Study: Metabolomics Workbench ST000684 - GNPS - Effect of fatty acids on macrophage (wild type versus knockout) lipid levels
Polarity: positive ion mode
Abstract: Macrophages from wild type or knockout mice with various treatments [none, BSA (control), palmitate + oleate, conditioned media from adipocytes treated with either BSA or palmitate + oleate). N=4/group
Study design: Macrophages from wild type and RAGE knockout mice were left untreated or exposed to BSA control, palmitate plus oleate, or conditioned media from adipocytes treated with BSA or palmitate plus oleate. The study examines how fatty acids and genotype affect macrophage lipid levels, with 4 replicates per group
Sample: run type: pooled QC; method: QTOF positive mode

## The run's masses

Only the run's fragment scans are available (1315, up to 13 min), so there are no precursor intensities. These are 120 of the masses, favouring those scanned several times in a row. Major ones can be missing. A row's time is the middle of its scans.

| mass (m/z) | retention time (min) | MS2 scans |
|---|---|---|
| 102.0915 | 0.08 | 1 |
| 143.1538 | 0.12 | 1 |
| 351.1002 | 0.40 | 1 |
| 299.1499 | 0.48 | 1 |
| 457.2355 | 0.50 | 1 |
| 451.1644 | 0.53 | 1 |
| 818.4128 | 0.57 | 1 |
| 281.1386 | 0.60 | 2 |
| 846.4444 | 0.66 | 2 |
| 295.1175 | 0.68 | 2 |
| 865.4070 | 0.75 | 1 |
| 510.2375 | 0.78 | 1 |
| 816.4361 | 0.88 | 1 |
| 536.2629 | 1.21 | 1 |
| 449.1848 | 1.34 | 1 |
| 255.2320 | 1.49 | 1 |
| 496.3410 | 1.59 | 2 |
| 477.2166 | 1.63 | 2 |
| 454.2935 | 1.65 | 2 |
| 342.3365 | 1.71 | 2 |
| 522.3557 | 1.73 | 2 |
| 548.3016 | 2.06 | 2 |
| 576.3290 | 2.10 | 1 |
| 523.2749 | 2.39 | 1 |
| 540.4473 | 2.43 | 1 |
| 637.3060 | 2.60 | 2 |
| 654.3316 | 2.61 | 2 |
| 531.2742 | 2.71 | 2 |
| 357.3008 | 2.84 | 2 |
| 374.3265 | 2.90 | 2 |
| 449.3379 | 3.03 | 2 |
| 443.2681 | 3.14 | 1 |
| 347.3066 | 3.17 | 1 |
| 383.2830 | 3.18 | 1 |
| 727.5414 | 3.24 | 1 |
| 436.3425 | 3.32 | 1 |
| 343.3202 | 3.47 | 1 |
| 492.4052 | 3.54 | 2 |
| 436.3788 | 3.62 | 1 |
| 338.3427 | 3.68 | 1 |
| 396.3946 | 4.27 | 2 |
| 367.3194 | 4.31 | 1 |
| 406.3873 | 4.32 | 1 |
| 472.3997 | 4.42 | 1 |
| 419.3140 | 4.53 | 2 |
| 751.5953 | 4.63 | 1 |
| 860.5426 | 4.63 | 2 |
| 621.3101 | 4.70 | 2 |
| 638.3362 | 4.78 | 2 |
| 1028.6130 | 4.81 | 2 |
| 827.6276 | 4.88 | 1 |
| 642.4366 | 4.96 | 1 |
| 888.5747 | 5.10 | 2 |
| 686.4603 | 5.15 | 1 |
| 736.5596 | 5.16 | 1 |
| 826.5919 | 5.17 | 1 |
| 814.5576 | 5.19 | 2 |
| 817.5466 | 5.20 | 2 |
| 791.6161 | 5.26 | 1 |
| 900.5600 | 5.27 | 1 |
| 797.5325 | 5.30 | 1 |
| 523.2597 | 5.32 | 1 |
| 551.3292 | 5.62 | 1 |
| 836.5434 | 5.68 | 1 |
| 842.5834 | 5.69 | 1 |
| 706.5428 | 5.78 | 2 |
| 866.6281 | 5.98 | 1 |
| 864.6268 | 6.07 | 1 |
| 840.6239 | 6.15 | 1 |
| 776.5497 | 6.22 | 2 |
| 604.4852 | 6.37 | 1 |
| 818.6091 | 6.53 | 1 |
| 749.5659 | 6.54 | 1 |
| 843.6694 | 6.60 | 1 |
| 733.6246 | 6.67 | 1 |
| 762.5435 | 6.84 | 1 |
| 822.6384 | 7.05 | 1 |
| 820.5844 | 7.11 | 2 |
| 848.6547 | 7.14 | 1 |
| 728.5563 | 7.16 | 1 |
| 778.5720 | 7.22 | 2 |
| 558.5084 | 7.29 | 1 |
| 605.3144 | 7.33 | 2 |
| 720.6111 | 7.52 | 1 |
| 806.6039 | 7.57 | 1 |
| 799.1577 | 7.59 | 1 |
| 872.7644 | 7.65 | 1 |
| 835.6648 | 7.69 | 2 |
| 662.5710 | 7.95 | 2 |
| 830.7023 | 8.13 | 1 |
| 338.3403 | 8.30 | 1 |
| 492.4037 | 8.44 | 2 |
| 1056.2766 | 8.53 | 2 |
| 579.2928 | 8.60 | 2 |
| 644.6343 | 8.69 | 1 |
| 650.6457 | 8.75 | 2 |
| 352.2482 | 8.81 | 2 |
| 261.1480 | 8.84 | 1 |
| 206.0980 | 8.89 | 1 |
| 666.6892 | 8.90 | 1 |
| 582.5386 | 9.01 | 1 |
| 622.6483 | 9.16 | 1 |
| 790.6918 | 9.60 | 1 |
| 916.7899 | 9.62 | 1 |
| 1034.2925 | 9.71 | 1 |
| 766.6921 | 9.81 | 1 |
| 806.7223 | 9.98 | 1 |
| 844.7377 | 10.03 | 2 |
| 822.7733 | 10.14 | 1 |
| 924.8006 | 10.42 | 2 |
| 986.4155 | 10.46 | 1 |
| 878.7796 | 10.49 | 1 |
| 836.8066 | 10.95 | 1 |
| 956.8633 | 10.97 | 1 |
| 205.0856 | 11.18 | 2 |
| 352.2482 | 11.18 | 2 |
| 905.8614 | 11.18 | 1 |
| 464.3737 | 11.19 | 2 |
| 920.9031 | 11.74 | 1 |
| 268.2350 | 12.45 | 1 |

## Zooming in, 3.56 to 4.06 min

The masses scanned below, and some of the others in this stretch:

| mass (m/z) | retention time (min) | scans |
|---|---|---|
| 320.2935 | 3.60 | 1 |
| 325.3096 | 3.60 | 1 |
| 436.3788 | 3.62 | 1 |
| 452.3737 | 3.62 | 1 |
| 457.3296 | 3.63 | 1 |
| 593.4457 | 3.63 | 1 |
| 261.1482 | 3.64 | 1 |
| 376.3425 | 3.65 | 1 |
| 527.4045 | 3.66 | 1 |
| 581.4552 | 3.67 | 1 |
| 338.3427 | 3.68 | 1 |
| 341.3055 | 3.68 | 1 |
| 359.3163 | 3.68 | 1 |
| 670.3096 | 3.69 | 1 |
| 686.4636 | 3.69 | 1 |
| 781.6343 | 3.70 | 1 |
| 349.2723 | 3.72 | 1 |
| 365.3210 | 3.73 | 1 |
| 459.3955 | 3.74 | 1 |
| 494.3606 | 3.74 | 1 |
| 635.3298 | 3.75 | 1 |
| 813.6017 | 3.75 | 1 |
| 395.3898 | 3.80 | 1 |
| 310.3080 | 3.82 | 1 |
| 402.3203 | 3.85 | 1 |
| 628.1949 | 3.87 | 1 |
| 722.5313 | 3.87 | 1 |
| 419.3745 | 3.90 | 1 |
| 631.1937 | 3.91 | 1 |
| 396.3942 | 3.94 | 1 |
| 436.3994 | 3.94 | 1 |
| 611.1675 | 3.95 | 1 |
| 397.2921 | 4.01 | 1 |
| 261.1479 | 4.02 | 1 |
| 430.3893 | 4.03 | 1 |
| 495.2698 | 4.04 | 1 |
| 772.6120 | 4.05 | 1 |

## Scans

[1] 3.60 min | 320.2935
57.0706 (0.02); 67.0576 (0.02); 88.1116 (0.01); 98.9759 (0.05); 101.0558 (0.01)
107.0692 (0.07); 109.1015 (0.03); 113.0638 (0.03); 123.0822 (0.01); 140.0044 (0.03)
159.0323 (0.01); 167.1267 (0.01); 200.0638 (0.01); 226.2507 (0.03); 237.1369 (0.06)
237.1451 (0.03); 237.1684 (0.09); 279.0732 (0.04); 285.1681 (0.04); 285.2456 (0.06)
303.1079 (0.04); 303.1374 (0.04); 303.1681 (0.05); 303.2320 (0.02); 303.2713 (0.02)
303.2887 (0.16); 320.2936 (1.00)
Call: Small ions: 109.1015 C8H13+, 107.0692 C4H11O3+, 57.0706 C4H9+.

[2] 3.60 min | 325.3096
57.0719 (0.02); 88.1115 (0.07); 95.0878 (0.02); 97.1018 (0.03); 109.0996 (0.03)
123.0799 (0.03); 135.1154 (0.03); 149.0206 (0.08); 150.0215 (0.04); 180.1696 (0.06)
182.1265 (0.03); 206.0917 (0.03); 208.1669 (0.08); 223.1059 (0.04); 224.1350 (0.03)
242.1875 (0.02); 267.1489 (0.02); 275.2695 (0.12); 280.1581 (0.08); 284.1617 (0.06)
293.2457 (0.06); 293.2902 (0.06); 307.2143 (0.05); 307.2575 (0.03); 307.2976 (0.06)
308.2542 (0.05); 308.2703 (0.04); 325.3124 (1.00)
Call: Precursor loses H2O to 307.2976. Small ions: 97.1018 C7H13+, 88.1115 C5H14N+.

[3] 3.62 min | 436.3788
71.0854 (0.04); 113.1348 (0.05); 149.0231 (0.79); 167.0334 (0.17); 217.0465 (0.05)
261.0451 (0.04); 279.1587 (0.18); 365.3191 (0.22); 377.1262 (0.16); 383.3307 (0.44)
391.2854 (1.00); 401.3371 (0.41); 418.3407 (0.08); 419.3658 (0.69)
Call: Likely formula C27H46O3 ([M+NH4]+, ion C27H50NO3+).

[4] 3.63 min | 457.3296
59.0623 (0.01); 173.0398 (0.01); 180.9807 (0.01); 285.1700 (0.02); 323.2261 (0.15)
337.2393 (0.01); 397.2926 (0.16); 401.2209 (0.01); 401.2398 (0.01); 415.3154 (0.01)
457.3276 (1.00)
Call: Composition C27H46NaO4+; not identified further. Another ion of the same compound would help confirm this.

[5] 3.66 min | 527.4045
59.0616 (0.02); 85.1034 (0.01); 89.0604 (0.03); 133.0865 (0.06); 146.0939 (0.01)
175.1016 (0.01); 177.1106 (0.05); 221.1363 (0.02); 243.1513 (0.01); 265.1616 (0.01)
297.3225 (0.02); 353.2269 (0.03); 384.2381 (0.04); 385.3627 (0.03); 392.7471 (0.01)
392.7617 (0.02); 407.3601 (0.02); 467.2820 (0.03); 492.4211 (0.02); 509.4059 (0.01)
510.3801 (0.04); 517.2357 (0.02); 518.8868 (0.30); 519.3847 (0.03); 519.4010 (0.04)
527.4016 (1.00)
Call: Precursor loses NH3 to 510.3801. Small ions: 89.0604 C4H9O2+, 59.0616 C2H7N2+.

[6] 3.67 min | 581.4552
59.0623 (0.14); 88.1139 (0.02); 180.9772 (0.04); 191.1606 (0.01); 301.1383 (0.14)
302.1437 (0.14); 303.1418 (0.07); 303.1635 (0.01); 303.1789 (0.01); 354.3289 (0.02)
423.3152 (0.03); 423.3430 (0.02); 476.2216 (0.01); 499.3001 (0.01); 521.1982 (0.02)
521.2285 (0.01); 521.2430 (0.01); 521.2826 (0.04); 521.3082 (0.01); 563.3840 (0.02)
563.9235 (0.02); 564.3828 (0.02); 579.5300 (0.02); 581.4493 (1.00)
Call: Tentative composition C36H62NaO4+. Another ion of the same compound would help confirm this.

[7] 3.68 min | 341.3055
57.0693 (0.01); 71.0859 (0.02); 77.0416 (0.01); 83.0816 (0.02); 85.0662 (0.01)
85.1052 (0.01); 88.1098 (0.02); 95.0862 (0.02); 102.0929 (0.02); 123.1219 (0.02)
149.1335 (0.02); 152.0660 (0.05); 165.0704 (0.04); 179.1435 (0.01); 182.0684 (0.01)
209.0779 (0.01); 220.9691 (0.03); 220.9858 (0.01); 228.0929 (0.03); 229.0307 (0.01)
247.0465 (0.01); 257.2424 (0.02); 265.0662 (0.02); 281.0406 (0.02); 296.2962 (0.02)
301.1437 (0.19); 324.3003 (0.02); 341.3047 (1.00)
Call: Tentative composition C21H41O3+.

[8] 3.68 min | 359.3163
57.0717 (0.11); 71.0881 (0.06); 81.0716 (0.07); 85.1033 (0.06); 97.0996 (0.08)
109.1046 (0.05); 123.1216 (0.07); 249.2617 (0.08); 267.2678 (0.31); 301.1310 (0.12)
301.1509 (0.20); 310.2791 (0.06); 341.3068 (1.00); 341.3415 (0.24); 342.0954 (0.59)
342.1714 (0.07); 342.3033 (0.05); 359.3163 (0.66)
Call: Tentatively the lipid MG 18:0 (C21H42O4, [M+H]+). A better scan would help confirm this. (p = 0.67).
Fragment ions: m/z 359.3163 precursor | m/z 341.3068 C21H41O3+ (H2O lost) | m/z 267.2678 C18H35O+ (C3H8O3 lost)

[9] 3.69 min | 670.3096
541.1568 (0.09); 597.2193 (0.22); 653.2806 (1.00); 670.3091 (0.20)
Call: Precursor loses NH3 to 653.2806. Tentative formulas, best first: C32H48NO14+, score 0.31.

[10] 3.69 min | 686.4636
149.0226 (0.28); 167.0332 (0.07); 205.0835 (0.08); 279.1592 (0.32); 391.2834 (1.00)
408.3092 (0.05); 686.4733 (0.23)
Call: Tentative composition C40H64NO8+. Another ion of the same compound would help confirm this. (p = 0.68).
Fragment ions: m/z 408.3092 C24H42NO4+ | m/z 391.2834 C24H39O4+ | m/z 279.1592 C16H23O4+ | m/z 167.0332 C8H7O4+ | m/z 149.0226 C8H5O3+

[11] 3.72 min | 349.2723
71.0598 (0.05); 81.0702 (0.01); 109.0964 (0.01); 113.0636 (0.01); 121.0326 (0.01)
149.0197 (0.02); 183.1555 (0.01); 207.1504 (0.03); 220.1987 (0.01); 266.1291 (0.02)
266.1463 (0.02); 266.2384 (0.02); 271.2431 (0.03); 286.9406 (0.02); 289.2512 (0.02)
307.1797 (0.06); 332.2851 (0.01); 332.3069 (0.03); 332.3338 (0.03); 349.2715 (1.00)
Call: Precursor loses C2H4O2 to 289.2512. Small ions: 81.0702 C6H9+, 71.0598 C3H7N2+.

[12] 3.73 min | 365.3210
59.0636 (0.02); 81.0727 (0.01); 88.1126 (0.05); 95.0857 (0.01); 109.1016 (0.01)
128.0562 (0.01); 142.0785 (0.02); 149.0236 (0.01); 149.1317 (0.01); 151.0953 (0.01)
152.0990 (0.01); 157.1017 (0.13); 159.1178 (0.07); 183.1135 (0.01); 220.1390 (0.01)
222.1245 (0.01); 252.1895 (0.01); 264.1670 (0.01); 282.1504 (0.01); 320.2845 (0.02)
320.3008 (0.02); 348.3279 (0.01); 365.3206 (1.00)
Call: Tentative composition C27H41+. Possibly formed in the source. (p = 0.57).
Fragment ions: m/z 365.3206 precursor | m/z 159.1178 C12H15+ | m/z 157.1017 C12H13+ | m/z 149.1317 C11H17+ | m/z 109.1016 C8H13+ | m/z 95.0857 C7H11+

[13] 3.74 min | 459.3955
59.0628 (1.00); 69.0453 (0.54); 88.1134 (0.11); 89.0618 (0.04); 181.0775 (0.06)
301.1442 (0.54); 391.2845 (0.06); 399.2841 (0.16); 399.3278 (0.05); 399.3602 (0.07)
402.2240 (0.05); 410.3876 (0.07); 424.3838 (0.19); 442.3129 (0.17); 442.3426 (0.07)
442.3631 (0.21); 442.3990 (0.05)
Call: Small ions: 88.1134 C5H14N+, 69.0453 C3H5N2+.

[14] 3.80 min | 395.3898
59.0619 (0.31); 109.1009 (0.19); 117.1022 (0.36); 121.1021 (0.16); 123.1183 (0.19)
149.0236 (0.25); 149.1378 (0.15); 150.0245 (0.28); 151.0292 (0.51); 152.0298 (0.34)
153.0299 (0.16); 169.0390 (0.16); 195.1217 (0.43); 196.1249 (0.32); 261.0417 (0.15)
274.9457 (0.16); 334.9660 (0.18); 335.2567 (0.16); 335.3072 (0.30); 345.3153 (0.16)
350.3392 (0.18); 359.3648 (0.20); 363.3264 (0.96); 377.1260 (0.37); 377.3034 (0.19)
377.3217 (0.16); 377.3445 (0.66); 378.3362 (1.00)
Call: Small ions: 121.1021 C9H13+, 117.1022 C5H13N2O+.

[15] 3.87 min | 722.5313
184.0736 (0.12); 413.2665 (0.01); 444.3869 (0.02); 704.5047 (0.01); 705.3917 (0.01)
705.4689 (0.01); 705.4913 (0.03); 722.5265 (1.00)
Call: Tentatively the lipid PS O-32:0 (C38H76NO9P, [M+H]+). (p = 0.61).
Fragment ions: m/z 722.5265 precursor | m/z 413.2665 C19H42O7P+ | m/z 184.0736 C5H15NO4P+

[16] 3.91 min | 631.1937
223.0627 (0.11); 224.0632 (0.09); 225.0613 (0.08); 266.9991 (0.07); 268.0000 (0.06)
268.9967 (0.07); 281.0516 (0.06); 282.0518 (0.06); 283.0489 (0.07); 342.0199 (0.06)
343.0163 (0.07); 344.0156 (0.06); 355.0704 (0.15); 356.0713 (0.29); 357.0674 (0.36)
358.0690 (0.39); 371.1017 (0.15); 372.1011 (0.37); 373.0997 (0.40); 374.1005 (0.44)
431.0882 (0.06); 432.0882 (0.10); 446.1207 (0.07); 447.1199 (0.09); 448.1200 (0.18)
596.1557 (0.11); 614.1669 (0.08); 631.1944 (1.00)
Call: Precursor loses NH3 to 614.1669, H2O + NH3 to 596.1557.

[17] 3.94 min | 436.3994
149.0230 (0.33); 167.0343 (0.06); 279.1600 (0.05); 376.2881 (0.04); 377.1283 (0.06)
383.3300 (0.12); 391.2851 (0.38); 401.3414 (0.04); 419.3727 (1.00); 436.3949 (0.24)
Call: Likely formula C24H50O5 ([M+NH4]+, ion C24H54NO5+). (p = 0.96).
Fragment ions: m/z 436.3949 precursor | m/z 419.3727 C24H51O5+ (NH3 lost)
Possible structures for C24H50O5 [M+NH4]+ (probability): 27% CC(C)CCCCCCCCCCCCCCCOCC(O)COCC(O)CO | 26% 3-(2-hydroxy-3-octadecoxypropoxy)propane-1,2-diol, CCCCCCCCCCCCCCCCCCOCC(O)COCC(O)CO | 5% CCCCCCC(C)CCCCCCCCCCOCC(O)COCC(O)CO | 4% CC(C)CCCCCCCCCCCCCCCOC(CO)COCC(O)CO | 3% 2-[2-[2-(2-hexadecoxyethoxy)ethoxy]ethoxy]ethanol, CCCCCCCCCCCCCCCCOCCOCCOCCOCCO | 35% none of these

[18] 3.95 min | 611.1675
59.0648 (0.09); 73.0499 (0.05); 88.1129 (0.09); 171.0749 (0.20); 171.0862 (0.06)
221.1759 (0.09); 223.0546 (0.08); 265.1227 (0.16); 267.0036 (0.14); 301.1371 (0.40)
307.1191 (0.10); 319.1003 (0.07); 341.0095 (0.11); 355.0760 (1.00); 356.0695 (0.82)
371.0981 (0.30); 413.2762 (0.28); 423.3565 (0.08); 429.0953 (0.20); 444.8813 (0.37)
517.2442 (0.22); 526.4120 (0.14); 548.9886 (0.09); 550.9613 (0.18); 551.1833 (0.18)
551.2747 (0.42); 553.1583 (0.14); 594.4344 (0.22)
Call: Small ions: 171.0862 C6H11N4O2+, 88.1129 C5H14N+.

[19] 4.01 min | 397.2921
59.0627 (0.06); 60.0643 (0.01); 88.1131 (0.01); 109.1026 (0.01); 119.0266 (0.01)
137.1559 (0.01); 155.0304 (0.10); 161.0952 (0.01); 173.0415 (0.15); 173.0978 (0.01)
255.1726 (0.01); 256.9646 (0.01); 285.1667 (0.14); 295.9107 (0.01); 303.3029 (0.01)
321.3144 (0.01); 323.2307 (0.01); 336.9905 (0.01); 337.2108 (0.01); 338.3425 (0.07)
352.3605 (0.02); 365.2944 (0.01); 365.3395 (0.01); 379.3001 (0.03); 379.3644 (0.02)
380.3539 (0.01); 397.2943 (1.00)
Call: Small ions: 109.1026 C8H13+, 88.1131 C5H14N+.

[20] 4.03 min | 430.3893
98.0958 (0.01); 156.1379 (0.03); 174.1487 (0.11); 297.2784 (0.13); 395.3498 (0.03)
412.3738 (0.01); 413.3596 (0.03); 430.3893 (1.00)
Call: Composition C25H52NO4+; not identified further. (p = 1.00).
Fragment ions: m/z 430.3893 precursor | m/z 413.3596 C25H49O4+ (NH3 lost) | m/z 395.3498 C25H47O3+ (H2O + NH3 lost) | m/z 297.2784 C19H37O2+ | m/z 174.1487 C9H20NO2+ | m/z 156.1379 C9H18NO+ | m/z 98.0958 C6H12N+

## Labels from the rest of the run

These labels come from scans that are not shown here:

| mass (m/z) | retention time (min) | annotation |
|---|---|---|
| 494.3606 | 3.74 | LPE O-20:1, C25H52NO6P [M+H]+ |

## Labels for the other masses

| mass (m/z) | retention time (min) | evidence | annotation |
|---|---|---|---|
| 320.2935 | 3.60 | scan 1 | unlabelled |
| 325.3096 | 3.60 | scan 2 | unlabelled |
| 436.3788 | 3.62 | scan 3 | probably C27H46O3 [M+NH4]+ |
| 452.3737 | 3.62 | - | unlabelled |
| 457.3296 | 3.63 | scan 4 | probably C27H46NaO4+ |
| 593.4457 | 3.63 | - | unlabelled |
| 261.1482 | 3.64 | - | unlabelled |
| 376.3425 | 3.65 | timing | probably [M+NH4]+ of the molecule that gives 359.3163 (tentatively MG 18:0) |
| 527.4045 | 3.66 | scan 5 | unlabelled |
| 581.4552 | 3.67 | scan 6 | tentatively C36H62NaO4+ |
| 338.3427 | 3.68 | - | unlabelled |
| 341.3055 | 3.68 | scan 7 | tentatively C21H41O3+ |
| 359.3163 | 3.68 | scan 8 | tentatively MG 18:0, C21H42O4 [M+H]+ |
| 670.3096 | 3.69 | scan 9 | unlabelled |
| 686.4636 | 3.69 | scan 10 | tentatively C40H64NO8+ |
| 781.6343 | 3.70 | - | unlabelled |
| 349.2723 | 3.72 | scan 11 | unlabelled |
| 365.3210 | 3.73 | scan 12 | tentatively C27H41+ |
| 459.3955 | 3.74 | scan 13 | unlabelled |
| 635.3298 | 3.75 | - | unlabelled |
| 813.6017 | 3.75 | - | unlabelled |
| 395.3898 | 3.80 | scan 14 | unlabelled |
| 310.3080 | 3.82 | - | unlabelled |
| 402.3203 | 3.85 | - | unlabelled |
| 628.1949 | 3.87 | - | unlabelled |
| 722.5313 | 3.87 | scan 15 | tentatively PS O-32:0, C38H76NO9P [M+H]+ |
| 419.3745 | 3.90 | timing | probably [M+H]+ of the molecule that gives 436.3994 (C24H50O5) |
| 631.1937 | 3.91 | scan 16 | unlabelled |
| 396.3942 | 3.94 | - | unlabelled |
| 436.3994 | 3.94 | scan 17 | probably C24H50O5 [M+NH4]+ |
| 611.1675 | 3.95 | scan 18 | unlabelled |
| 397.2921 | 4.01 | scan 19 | unlabelled |
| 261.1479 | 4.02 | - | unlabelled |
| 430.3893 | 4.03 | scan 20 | C25H52NO4+ |
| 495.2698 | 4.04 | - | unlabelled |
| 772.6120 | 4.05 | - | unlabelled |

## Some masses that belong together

- At 3.68 min, 2 masses probably come from one molecule, tentatively MG 18:0 (C21H42O4): 359.3163 [M+H]+ and 376.3425 [M+NH4]+.
- At 3.94 min, 2 masses probably come from one molecule, C24H50O5: 436.3994 [M+NH4]+ and 419.3745 [M+H]+.